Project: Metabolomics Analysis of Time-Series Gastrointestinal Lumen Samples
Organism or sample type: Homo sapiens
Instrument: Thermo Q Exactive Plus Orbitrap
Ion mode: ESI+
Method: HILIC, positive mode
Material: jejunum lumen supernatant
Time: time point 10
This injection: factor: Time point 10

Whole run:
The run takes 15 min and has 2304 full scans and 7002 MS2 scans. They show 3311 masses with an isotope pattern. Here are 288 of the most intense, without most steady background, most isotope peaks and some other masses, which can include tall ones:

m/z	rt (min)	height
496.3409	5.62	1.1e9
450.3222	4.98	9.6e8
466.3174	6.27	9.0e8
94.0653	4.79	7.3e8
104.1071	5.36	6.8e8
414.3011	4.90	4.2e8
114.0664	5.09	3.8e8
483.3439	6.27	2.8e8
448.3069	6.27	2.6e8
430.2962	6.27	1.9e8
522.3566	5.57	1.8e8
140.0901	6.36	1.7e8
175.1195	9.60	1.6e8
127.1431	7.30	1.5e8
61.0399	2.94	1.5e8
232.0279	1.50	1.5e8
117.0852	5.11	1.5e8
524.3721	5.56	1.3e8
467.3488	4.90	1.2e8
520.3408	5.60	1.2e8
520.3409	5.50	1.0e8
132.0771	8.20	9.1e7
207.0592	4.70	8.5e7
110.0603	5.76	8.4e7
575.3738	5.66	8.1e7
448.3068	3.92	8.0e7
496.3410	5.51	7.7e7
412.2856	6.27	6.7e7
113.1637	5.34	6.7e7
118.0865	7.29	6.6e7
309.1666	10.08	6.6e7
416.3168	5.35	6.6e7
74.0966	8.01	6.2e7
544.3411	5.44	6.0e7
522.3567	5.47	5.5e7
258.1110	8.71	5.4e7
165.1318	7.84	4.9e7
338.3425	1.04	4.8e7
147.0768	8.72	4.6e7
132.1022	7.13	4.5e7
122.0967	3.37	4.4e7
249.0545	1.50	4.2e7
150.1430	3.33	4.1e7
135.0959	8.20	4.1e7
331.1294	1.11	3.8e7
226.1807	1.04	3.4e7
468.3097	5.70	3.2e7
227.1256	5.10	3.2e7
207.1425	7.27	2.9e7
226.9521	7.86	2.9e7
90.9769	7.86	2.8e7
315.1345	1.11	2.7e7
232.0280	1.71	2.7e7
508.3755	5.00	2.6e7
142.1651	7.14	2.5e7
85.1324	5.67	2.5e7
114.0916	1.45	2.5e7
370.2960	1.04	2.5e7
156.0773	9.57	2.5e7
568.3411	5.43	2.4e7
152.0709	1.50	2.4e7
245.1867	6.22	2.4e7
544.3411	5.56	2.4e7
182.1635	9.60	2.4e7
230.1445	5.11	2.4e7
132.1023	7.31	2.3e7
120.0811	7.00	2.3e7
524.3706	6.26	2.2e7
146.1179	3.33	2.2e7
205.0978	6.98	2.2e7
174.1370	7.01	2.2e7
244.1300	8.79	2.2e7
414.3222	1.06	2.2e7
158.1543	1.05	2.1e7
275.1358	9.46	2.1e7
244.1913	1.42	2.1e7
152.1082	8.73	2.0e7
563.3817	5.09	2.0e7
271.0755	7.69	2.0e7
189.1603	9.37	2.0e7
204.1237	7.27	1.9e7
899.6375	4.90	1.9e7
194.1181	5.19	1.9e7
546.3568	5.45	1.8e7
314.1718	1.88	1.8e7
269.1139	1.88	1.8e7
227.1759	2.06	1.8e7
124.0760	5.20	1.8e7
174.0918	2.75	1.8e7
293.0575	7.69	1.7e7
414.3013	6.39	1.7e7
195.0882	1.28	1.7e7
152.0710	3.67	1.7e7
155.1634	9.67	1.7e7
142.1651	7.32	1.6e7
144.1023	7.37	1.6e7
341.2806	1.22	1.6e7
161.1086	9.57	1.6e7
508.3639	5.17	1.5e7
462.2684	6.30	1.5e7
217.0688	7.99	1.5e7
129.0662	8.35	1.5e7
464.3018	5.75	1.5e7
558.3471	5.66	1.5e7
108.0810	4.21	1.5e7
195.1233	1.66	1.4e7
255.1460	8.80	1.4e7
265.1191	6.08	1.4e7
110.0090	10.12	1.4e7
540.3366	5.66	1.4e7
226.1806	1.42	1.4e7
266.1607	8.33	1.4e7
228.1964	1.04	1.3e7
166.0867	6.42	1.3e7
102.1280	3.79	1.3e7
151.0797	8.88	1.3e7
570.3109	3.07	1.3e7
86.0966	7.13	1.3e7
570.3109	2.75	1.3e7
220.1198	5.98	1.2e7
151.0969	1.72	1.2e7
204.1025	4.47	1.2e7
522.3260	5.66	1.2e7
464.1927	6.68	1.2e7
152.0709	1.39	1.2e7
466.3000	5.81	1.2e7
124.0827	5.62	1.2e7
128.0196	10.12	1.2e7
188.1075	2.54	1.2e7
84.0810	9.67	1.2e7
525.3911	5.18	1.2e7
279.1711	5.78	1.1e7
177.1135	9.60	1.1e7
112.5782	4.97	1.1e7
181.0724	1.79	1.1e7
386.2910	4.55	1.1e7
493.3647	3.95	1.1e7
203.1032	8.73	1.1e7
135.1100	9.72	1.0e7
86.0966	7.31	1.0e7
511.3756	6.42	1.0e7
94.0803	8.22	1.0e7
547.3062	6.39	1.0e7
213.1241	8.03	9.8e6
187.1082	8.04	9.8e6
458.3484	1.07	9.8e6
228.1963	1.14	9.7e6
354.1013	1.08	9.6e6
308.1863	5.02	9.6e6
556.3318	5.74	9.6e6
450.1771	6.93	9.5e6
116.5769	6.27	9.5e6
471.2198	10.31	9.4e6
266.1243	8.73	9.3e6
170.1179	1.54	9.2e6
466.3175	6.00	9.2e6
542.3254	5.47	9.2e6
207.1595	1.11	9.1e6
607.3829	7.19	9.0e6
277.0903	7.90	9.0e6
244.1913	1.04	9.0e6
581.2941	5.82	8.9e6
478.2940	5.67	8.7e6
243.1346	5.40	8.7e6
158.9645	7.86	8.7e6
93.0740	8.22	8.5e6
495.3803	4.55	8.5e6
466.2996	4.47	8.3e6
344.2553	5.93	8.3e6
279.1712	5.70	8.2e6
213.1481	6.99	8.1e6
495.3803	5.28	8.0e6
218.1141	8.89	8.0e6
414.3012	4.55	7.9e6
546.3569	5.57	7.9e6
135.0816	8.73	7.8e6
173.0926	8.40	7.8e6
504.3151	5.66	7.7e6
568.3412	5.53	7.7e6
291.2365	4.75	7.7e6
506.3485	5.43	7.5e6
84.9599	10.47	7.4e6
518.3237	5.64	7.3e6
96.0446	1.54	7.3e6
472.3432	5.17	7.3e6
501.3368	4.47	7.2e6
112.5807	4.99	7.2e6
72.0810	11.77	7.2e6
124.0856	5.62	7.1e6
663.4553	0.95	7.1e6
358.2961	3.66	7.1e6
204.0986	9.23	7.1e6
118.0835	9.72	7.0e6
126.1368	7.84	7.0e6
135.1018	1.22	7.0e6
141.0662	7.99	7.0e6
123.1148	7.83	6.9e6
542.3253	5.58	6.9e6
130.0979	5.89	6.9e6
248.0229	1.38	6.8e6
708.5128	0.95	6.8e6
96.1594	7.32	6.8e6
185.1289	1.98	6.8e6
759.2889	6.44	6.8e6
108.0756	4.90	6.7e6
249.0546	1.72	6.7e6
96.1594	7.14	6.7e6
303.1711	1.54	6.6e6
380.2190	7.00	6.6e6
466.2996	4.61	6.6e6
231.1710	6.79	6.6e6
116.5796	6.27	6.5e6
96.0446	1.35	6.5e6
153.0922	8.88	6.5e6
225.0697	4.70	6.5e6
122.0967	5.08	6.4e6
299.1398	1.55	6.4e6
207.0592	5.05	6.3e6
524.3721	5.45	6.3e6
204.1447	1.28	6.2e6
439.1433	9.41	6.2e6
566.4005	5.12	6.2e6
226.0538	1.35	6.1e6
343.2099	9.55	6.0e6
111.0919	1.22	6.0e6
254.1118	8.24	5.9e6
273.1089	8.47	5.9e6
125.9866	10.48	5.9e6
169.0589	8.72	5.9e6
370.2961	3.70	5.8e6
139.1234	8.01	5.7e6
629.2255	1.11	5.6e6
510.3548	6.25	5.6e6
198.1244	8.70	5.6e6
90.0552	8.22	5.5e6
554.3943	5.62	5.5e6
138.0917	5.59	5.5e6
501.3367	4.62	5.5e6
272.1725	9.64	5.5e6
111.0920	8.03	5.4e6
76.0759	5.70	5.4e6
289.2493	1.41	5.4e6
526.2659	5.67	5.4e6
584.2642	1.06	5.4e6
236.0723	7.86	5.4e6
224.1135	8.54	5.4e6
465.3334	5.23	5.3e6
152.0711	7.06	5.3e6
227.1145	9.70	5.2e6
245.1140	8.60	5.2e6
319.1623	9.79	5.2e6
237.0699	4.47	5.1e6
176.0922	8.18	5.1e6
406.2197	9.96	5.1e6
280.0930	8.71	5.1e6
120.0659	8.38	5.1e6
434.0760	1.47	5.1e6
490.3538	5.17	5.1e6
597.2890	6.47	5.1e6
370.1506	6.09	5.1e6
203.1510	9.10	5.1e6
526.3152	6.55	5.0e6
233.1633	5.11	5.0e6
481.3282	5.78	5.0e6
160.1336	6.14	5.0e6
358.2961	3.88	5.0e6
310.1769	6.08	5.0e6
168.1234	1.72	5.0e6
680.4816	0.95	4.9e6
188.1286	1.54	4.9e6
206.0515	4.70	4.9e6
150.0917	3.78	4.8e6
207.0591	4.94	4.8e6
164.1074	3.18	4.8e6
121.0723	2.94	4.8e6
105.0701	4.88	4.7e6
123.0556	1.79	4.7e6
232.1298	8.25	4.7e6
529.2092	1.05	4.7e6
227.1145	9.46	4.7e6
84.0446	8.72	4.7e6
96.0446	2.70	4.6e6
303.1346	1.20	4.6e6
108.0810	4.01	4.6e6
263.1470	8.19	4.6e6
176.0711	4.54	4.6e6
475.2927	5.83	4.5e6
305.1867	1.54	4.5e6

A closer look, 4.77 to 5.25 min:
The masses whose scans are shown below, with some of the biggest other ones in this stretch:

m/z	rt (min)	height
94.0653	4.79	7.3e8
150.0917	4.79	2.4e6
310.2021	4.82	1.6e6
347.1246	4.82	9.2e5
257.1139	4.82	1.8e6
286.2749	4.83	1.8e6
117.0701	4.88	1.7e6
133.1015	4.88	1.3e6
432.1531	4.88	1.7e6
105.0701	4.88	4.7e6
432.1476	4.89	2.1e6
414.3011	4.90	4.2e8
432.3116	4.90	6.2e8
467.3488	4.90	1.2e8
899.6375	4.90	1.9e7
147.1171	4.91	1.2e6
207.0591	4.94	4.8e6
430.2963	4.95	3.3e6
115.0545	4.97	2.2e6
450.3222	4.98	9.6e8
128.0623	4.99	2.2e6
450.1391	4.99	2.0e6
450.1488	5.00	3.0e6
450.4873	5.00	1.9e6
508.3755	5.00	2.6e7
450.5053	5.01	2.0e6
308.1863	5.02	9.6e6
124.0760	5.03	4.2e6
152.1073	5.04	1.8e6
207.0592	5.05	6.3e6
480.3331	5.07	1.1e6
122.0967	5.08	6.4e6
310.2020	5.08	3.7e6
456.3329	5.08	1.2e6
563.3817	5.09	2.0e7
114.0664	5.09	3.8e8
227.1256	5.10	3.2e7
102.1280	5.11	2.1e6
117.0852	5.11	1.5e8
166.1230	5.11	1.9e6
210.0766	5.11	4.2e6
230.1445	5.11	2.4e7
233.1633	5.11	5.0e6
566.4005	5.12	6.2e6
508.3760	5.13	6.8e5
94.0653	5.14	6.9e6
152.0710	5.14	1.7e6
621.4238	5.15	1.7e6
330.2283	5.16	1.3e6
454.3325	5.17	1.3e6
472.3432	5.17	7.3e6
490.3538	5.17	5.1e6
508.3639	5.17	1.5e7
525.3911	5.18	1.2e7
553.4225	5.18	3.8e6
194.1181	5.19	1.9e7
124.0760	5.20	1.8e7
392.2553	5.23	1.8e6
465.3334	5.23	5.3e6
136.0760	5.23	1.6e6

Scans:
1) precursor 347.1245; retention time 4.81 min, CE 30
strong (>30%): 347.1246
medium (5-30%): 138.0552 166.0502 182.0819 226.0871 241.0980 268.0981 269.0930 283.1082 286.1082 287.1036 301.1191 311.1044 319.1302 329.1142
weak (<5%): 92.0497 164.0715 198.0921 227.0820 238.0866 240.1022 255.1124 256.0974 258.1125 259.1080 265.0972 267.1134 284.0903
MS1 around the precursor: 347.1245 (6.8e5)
Likely formula C17H18N2O6 ([M+H]+, ion C17H19N2O6+).
Peak assignments:
  92.0497: C6H6N+
  138.0552: C7H8NO2+
  164.0715: C9H10NO2+ (C8H9NO4 lost)
  166.0502: C8H8NO3+ (C9H11NO3 lost)
  182.0819: C9H12NO3+ (C8H7NO3 lost)
  198.0921: C13H12NO+ (C4H7NO5 lost)
  226.0871: C14H12NO2+ (C3H7NO4 lost)
  227.0820: C13H11N2O2+ (C4H8O4 lost)
  238.0866: C15H12NO2+ (C2H7NO4 lost)
  240.1022: C15H14NO2+ (C2H5NO4 lost)
  241.0980: C14H13N2O2+ (C3H6O4 lost)
  256.0974: C15H14NO3+ (C2H5NO3 lost)
  258.1125: C15H16NO3+ (C2H3NO3 lost)
  259.1080: C14H15N2O3+ (C3H4O3 lost)
  265.0972: C16H13N2O2+
  267.1134: C16H15N2O2+ (CH4O4 lost)
  268.0981: C16H14NO3+ (CH5NO3 lost)
  269.0930: C15H13N2O3+ (C2H6O3 lost)
  283.1082: C16H15N2O3+ (CH2O2 + H2O lost)
  286.1082: C16H16NO4+ (CH3NO2 lost)
  287.1036: C15H15N2O4+ (C2H4O2 lost)
  301.1191: C16H17N2O4+ (CH2O2 lost)
  311.1044: C17H15N2O4+ (2 H2O lost)
  319.1302: C16H19N2O5+ (CO lost)
  329.1142: C17H17N2O5+ (H2O lost)
  347.1246: precursor

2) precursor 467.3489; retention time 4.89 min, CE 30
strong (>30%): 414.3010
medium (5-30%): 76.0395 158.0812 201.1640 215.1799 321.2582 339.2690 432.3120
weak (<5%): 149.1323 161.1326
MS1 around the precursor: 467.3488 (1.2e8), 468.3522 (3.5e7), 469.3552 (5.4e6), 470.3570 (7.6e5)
Formula C26H43NO5, ion [M+NH4]+. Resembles Glycoursodeoxycholic acid (CC(CCC(=O)NCC(=O)O)C1CCC2C3C(O)CC4CC(O)CCC4(C)C3CCC12C) but not peak for peak; possibly an isomer.
Peak assignments:
  76.0395: C2H6NO2+
  149.1323: C11H17+
  158.0812: C7H12NO3+
  161.1326: C12H17+
  201.1640: C15H21+
  215.1799: C16H23+
  321.2582: C24H33+
  339.2690: C24H35O+
  414.3010: C26H40NO3+ (2 H2O + NH3 lost)
  432.3120: C26H42NO4+ (H2O + NH3 lost)

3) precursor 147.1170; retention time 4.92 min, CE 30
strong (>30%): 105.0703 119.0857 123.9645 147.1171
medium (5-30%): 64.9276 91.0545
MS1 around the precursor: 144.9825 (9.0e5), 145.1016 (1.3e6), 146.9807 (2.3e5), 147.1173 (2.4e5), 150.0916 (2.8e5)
The ion is C11H15+.

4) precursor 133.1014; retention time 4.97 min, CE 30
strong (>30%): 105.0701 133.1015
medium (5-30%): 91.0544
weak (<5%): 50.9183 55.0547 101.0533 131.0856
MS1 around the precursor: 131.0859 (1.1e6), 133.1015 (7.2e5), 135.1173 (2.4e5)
The ion is C10H13+.
Peak assignments:
  55.0547: C4H7+ (C6H6 lost)
  91.0544: C7H7+ (C3H6 lost)
  105.0701: C8H9+ (C2H4 lost)
  133.1015: precursor

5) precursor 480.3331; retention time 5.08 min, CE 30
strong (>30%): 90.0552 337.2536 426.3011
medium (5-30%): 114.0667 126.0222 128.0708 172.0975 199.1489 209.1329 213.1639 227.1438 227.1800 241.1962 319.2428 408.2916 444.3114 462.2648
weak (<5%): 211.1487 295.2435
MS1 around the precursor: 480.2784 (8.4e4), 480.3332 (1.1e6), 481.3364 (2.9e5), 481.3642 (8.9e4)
Putatively Ala-CA (C27H45NO6, [M+H]+): CC(NC(=O)CCC(C)C1CCC2C3C(O)CC4CC(O)CCC4(C)C3CC(O)C12C)C(=O)O Ambiguous: Cholylsarcosine (CC(CCC(=O)N(C)CC(=O)O)C1CCC2C3C(O)CC4CC(O)CCC4(C)C3CC(O)C12C) fits too.
Peak assignments:
  90.0552: C3H8NO2+
  172.0975: C8H14NO3+
  199.1489: C15H19+
  209.1329: C16H17+
  211.1487: C16H19+
  213.1639: C16H21+
  227.1438: C16H19O+
  227.1800: C17H23+
  241.1962: C18H25+
  319.2428: C24H31+
  337.2536: C24H33O+
  426.3011: C27H40NO3+ (3 H2O lost)
  444.3114: C27H42NO4+ (2 H2O lost)

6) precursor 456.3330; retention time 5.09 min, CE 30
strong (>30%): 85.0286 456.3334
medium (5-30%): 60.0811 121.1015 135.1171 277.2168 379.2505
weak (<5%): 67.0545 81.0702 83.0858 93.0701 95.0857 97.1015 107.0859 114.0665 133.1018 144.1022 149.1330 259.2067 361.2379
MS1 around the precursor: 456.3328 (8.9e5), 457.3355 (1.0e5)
acylcarnitine; CAR 18:2;O2; C25H45NO6; [M+H]+.
Peak assignments:
  60.0811: C3H10N+
  67.0545: C5H7+
  81.0702: C6H9+
  83.0858: C6H11+
  85.0286: C4H5O2+
  93.0701: C7H9+
  95.0857: C7H11+
  97.1015: C7H13+
  107.0859: C8H11+
  121.1015: C9H13+
  135.1171: C10H15+
  144.1022: C7H14NO2+
  149.1330: C11H17+
  277.2168: C18H29O2+ (C7H17NO4 lost)
  361.2379: C22H33O4+
  456.3334: precursor

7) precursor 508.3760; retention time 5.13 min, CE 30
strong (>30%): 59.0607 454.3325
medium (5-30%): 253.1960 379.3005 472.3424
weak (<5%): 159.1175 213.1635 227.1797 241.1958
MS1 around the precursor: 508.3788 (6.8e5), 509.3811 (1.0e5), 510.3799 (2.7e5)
The ion is C28H50N3O5+. Another ion of the same compound would help confirm this.
Peak assignments:
  59.0607: C2H7N2+
  213.1635: C16H21+
  241.1958: C18H25+
  253.1960: C19H25+
  379.3005: C27H39O+

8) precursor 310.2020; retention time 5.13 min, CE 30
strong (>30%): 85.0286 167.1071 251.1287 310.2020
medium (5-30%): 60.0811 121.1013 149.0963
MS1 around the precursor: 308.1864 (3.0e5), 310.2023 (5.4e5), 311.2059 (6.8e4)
Level 3: CAR 10:3 | C17H27NO4 | [M+H]+. The chain is known only by its carbons and double bonds.
Peak assignments:
  60.0811: C3H10N+
  85.0286: C4H5O2+
  121.1013: C9H13+ (C8H15NO4 lost)
  149.0963: C10H13O+ (C7H15NO3 lost)
  167.1071: C10H15O2+ (C7H13NO2 lost)
  251.1287: C14H19O4+ (C3H9N lost)
  310.2020: precursor

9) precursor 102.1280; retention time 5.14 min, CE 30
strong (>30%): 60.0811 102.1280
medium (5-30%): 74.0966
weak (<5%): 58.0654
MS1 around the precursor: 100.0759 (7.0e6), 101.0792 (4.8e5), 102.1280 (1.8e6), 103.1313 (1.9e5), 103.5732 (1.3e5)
The ion is C6H16N+. Class: Organonitrogen compounds.
Peak assignments:
  58.0654: C3H8N+ (C3H8 lost)
  60.0811: C3H10N+ (C3H6 lost)
  74.0966: C4H12N+ (C2H4 lost)
  102.1280: precursor

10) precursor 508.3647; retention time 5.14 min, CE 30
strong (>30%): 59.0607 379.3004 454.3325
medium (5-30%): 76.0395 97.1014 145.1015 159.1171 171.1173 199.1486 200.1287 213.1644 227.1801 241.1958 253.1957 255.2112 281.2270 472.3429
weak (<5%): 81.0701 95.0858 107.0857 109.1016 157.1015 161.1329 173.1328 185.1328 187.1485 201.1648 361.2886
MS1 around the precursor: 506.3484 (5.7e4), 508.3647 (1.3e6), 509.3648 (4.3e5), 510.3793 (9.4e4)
Likely formula C29H49NO6 ([M+H]+, ion C29H50NO6+). Class: Steroids and steroid derivatives.
Peak assignments:
  76.0395: C2H6NO2+
  81.0701: C6H9+
  97.1014: C7H13+
  107.0857: C8H11+
  145.1015: C11H13+
  159.1171: C12H15+
  171.1173: C13H15+
  199.1486: C15H19+
  200.1287: C10H18NO3+
  213.1644: C16H21+
  227.1801: C17H23+
  241.1958: C18H25+
  253.1957: C19H25+
  255.2112: C19H27+
  379.3004: C27H39O+
  454.3325: C29H44NO3+ (3 H2O lost)
  472.3429: C29H46NO4+ (2 H2O lost)
Chance of each structure for C29H49NO6 [M+H]+:
  CC(CCCC(C)C1CCC2C3C(O)CC4CC(O)CCC4(C)C3CC(O)C12C)C(=O)NCC(=O)O (in silico) (12%)
  not listed (88%)

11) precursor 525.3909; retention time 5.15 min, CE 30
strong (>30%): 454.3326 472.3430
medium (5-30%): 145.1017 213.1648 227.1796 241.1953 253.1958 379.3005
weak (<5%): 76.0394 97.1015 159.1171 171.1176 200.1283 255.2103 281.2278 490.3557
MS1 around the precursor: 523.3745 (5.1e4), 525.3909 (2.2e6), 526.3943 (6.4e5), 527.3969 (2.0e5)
Elutes with scan 10, and together they fit one molecule, C29H49NO6, as [M+H]+ there and [M+NH4]+ here. That would make the ion C29H53N2O6+.
Peak assignments:
  97.1015: C7H13+
  145.1017: C11H13+
  159.1171: C12H15+
  171.1176: C13H15+
  213.1648: C16H21+
  227.1796: C17H23+
  241.1953: C18H25+
  253.1958: C19H25+
  379.3005: C27H39O+
  454.3326: C29H44NO3+
  472.3430: C29H46NO4+ (2 H2O + NH3 lost)

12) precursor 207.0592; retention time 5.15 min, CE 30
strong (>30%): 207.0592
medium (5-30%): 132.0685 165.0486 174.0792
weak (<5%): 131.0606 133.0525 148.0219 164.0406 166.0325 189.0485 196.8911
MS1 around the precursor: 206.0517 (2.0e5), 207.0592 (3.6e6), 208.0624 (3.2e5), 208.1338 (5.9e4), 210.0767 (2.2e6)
Likely formula C10H10N2OS ([M+H]+, ion C10H11N2OS+).
Peak assignments:
  131.0606: C8H7N2+ (C2H4OS lost)
  132.0685: C8H8N2+•
  165.0486: C8H9N2S+ (C2H2O lost)
  166.0325: C8H8NOS+ (C2H3N lost)
  174.0792: C10H10N2O+•
  189.0485: C10H9N2S+ (H2O lost)
  207.0592: precursor

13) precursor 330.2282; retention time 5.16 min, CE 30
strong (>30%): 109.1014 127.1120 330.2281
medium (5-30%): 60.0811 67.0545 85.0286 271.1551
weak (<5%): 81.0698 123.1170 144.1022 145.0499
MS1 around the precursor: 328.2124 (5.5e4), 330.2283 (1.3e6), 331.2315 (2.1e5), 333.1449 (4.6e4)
Likely formula C17H31NO5 ([M+H]+, ion C17H32NO5+).
Peak assignments:
  60.0811: C3H10N+
  67.0545: C5H7+
  85.0286: C4H5O2+
  109.1014: C8H13+
  123.1170: C9H15+
  127.1120: C8H15O+
  144.1022: C7H14NO2+ (C10H18O3 lost)
  271.1551: C14H23O5+ (C3H9N lost)
  330.2281: precursor

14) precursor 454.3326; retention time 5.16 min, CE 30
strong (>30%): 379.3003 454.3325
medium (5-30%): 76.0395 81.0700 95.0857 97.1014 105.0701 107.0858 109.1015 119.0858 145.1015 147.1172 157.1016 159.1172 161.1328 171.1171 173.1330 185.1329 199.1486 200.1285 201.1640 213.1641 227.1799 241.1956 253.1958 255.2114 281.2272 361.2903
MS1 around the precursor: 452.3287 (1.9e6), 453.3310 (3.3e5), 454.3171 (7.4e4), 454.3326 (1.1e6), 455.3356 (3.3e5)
Comes out with scan 10, whose fragments include this mass, so it may be a piece formed before the scan. Going by this scan only: The ion is C29H44NO3+. Class: Steroids and steroid derivatives.
Peak assignments:
  76.0395: C2H6NO2+
  81.0700: C6H9+
  95.0857: C7H11+
  97.1014: C7H13+
  105.0701: C8H9+
  107.0858: C8H11+
  109.1015: C8H13+
  119.0858: C9H11+
  145.1015: C11H13+
  147.1172: C11H15+
  157.1016: C12H13+
  159.1172: C12H15+
  161.1328: C12H17+
  171.1171: C13H15+
  173.1330: C13H17+
  185.1329: C14H17+
  199.1486: C15H19+
  200.1285: C10H18NO3+
  201.1640: C15H21+
  213.1641: C16H21+
  227.1799: C17H23+
  241.1956: C18H25+
  253.1958: C19H25+
  255.2114: C19H27+ (C10H17NO3 lost)
  281.2272: C21H29+ (C8H15NO3 lost)
  361.2903: C27H37+ (C2H7NO3 lost)
  379.3003: C27H39O+ (C2H5NO2 lost)
  454.3325: precursor

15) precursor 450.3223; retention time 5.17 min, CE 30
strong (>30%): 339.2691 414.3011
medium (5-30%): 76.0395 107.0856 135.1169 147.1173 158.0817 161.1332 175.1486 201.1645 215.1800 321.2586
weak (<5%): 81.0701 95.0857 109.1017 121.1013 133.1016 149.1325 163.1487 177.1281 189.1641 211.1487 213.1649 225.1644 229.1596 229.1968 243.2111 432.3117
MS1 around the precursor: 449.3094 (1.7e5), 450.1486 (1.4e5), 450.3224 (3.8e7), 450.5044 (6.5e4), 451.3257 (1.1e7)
Neutral formula C26H43NO5 ([M+H]+); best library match Glycoursodeoxycholic acid, SMILES CC(CCC(=O)NCC(=O)O)C1CCC2C3C(O)CC4CC(O)CCC4(C)C3CCC12C. The spectrum does not separate it from glycodeoxycholic acid (CC(CCC(=O)NCC(=O)O)C1CCC2C3CCC4CC(O)CCC4(C)C3CC(O)C12C).
Peak assignments:
  76.0395: C2H6NO2+
  81.0701: C6H9+
  95.0857: C7H11+
  107.0856: C8H11+
  109.1017: C8H13+
  121.1013: C9H13+
  133.1016: C10H13+
  135.1169: C10H15+
  147.1173: C11H15+
  149.1325: C11H17+
  158.0817: C7H12NO3+
  161.1332: C12H17+
  163.1487: C12H19+
  175.1486: C13H19+
  177.1281: C12H17O+
  189.1641: C14H21+
  201.1645: C15H21+
  211.1487: C16H19+
  213.1649: C16H21+
  215.1800: C16H23+
  229.1596: C16H21O+
  243.2111: C18H27+
  321.2586: C24H33+
  339.2691: C24H35O+
  414.3011: C26H40NO3+ (2 H2O lost)
  432.3117: C26H42NO4+ (H2O lost)

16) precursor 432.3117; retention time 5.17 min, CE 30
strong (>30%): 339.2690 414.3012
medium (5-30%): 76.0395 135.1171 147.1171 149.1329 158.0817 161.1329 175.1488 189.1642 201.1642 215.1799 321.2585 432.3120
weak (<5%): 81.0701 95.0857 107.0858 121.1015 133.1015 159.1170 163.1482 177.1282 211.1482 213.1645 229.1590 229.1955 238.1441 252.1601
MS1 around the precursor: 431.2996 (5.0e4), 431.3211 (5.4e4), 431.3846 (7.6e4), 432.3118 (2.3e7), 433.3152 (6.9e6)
This mass peaks at the same time as that of scan 2, and together they fit one molecule, C26H43NO5, as [M+NH4]+ there and [M+H-H2O]+ here. That would make the ion C26H42NO4+.
Peak assignments:
  76.0395: C2H6NO2+
  81.0701: C6H9+
  95.0857: C7H11+
  107.0858: C8H11+
  121.1015: C9H13+
  135.1171: C10H15+
  147.1171: C11H15+
  149.1329: C11H17+
  158.0817: C7H12NO3+
  161.1329: C12H17+
  175.1488: C13H19+
  177.1282: C12H17O+
  189.1642: C14H21+
  201.1642: C15H21+
  211.1482: C16H19+
  215.1799: C16H23+
  229.1590: C16H21O+
  321.2585: C24H33+
  339.2690: C24H35O+ (C2H7NO3 lost)
  414.3012: C26H40NO3+ (H2O lost)
  432.3120: precursor

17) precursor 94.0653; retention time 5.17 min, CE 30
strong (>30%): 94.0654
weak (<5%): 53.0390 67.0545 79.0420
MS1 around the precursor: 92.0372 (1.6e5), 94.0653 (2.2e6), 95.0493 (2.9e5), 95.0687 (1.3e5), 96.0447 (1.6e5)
The ion is C6H8N+.
Peak assignments:
  53.0390: C4H5+ (C2H3N lost)
  67.0545: C5H7+ (HCN lost)
  79.0420: C5H5N+•
  94.0654: precursor

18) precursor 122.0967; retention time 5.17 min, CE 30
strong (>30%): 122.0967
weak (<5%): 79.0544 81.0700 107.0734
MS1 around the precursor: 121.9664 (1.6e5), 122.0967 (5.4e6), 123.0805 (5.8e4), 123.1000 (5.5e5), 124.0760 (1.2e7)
The ion is C8H12N+.
Peak assignments:
  79.0544: C6H7+ (C2H5N lost)
  81.0700: C6H9+ (C2H3N lost)
  107.0734: C7H9N+•
  122.0967: precursor

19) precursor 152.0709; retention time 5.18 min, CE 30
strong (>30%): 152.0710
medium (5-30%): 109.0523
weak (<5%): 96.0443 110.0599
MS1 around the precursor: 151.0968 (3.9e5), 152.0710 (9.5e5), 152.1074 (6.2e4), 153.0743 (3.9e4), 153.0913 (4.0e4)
The ion is C8H10NO2+.
Peak assignments:
  96.0443: C5H6NO+ (C3H4O lost)
  109.0523: C6H7NO+•
  110.0599: C6H8NO+ (C2H2O lost)
  152.0710: precursor
Chance of each structure:
  1-(3-hydroxypyridin-1-ium-1-yl)propan-2-one, CC(=O)C[n+]1cccc(O)c1 as [M]+ (16%)
  1-(2-oxopropyl)pyridin-4-one, CC(=O)Cn1ccc(=O)cc1 as [M+H]+ (8%)
  Acetaminophen, CC(=O)Nc1ccc(O)cc1 as [M+H]+ (4%)
  not listed (72%)

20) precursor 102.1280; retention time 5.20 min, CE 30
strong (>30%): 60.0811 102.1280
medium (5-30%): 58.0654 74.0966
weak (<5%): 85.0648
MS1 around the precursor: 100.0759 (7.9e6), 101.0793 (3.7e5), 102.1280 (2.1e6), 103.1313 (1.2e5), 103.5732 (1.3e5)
The ion is C6H16N+. Class: Organonitrogen compounds.
Peak assignments:
  58.0654: C3H8N+ (C3H8 lost)
  60.0811: C3H10N+ (C3H6 lost)
  74.0966: C4H12N+ (C2H4 lost)
  102.1280: precursor

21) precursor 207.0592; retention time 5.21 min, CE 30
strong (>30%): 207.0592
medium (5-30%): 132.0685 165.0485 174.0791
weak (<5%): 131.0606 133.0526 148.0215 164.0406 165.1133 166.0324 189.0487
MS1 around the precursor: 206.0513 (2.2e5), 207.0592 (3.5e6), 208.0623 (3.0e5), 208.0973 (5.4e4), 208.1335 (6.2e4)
Likely formula C10H10N2OS ([M+H]+, ion C10H11N2OS+).
Peak assignments:
  131.0606: C8H7N2+ (C2H4OS lost)
  132.0685: C8H8N2+•
  148.0215: C8H6NS+ (C2H5NO lost)
  165.0485: C8H9N2S+ (C2H2O lost)
  166.0324: C8H8NOS+ (C2H3N lost)
  174.0791: C10H10N2O+•
  189.0487: C10H9N2S+ (H2O lost)
  207.0592: precursor

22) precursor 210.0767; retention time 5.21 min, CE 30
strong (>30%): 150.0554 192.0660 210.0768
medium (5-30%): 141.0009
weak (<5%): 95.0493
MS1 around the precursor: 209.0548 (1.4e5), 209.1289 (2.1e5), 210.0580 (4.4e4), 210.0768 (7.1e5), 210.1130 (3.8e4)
Ion formula probably C10H12NO4+. May be an in-source fragment.
Peak assignments:
  95.0493: C6H7O+ (C4H5NO3 lost)
  150.0554: C8H8NO2+ (C2H4O2 lost)
  192.0660: C10H10NO3+ (H2O lost)
  210.0768: precursor

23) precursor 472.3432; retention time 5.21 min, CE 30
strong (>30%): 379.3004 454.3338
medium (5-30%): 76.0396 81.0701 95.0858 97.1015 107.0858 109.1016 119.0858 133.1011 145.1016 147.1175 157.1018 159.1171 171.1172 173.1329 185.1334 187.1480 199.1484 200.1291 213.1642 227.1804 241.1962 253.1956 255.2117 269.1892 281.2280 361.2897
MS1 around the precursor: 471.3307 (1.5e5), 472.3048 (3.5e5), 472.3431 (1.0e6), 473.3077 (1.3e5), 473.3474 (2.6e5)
Comes out with scan 10, and together they fit one molecule, C29H49NO6, as [M+H]+ there and [M+H-2H2O]+ here. So this ion is probably C29H46NO4+.
Peak assignments:
  76.0396: C2H6NO2+
  81.0701: C6H9+
  95.0858: C7H11+
  107.0858: C8H11+
  109.1016: C8H13+
  119.0858: C9H11+
  133.1011: C10H13+
  145.1016: C11H13+
  147.1175: C11H15+
  157.1018: C12H13+
  159.1171: C12H15+
  171.1172: C13H15+
  173.1329: C13H17+
  185.1334: C14H17+
  187.1480: C14H19+
  199.1484: C15H19+
  200.1291: C10H18NO3+
  213.1642: C16H21+
  227.1804: C17H23+
  241.1962: C18H25+
  253.1956: C19H25+
  255.2117: C19H27+
  281.2280: C21H29+ (C8H17NO4 lost)
  361.2897: C27H37+
  379.3004: C27H39O+ (C2H7NO3 lost)
  454.3338: C29H44NO3+ (H2O lost)

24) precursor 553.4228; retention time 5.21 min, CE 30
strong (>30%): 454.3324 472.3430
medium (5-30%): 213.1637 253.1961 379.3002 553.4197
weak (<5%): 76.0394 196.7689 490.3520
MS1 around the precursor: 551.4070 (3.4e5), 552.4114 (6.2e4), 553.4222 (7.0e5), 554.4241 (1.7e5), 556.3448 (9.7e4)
Likely formula C31H53NO6 ([M+NH4]+, ion C31H57N2O6+).
Peak assignments:
  213.1637: C16H21+
  253.1961: C19H25+
  454.3324: C29H44NO3+
  472.3430: C29H46NO4+
  553.4197: precursor

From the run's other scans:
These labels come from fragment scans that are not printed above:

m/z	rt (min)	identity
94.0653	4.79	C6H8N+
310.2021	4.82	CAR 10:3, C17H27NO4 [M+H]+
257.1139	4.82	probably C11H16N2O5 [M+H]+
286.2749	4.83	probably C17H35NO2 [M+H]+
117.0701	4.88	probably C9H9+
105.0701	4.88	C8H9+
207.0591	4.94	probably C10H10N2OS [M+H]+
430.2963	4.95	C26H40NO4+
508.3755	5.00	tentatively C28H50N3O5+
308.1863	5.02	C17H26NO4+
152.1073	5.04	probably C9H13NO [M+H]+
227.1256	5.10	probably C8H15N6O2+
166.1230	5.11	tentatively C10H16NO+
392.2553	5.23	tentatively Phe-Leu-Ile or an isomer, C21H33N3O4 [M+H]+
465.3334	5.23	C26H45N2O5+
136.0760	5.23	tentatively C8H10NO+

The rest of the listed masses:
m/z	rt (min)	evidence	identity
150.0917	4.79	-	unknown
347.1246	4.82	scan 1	probably C17H18N2O6 [M+H]+
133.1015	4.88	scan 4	C10H13+
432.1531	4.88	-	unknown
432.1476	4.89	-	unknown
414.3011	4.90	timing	probably [M+H-2H2O]+ of the molecule that gives 467.3488 (tentatively Glycoursodeoxycholic acid or an isomer)
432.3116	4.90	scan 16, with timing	probably [M+H-H2O]+ of the molecule that gives 467.3488 (tentatively Glycoursodeoxycholic acid or an isomer)
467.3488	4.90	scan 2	tentatively Glycoursodeoxycholic acid or an isomer, C26H43NO5 [M+NH4]+
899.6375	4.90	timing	probably [2M+H]+ of the molecule that gives 467.3488 (tentatively Glycoursodeoxycholic acid or an isomer)
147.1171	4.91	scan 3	probably C11H15+
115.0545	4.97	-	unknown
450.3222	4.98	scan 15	putatively Glycoursodeoxycholic acid or an isomer, C26H43NO5 [M+H]+
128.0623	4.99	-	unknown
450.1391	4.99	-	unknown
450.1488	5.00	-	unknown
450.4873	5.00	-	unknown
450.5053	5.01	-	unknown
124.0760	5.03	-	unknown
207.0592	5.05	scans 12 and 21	probably C10H10N2OS [M+H]+
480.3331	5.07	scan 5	putatively Ala-CA or an isomer, C27H45NO6 [M+H]+
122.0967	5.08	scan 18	C8H12N+
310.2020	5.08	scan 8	CAR 10:3, C17H27NO4 [M+H]+
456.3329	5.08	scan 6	CAR 18:2;O2, C25H45NO6 [M+H]+
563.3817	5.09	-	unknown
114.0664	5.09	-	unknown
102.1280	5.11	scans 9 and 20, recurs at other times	C6H16N+ (perhaps background, or a peak's tail)
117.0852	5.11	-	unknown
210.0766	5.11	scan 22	tentatively C10H12NO4+
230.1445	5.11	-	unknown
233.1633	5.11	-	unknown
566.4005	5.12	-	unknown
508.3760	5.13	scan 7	probably C28H50N3O5+
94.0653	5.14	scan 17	C6H8N+
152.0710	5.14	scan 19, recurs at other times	C8H10NO2+ (perhaps background, or a peak's tail)
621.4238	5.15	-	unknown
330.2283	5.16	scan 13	probably C17H31NO5 [M+H]+
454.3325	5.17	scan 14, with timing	C29H44NO3+, probably an in-source fragment of the molecule that gives 508.3639 (C29H49NO6)
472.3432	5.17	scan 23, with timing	probably [M+H-2H2O]+ of the molecule that gives 508.3639 (C29H49NO6)
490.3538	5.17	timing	probably [M+H-H2O]+ of the molecule that gives 508.3639 (C29H49NO6)
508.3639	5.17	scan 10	probably C29H49NO6 [M+H]+
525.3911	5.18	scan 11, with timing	probably [M+NH4]+ of the molecule that gives 508.3639 (C29H49NO6)
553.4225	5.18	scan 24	probably C31H53NO6 [M+NH4]+
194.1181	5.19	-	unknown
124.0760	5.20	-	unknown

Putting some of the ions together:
- At 4.90 min, 4 masses probably come from one molecule, tentatively Glycoursodeoxycholic acid or an isomer (C26H43NO5): 467.3488 [M+NH4]+, 432.3116 [M+H-H2O]+, 414.3011 [M+H-2H2O]+ and 899.6375 [2M+H]+.
- At 5.17 min, 5 masses probably come from one molecule, C29H49NO6: 508.3639 [M+H]+, 525.3911 [M+NH4]+, 490.3538 [M+H-H2O]+, 472.3432 [M+H-2H2O]+ and 454.3325 fragment.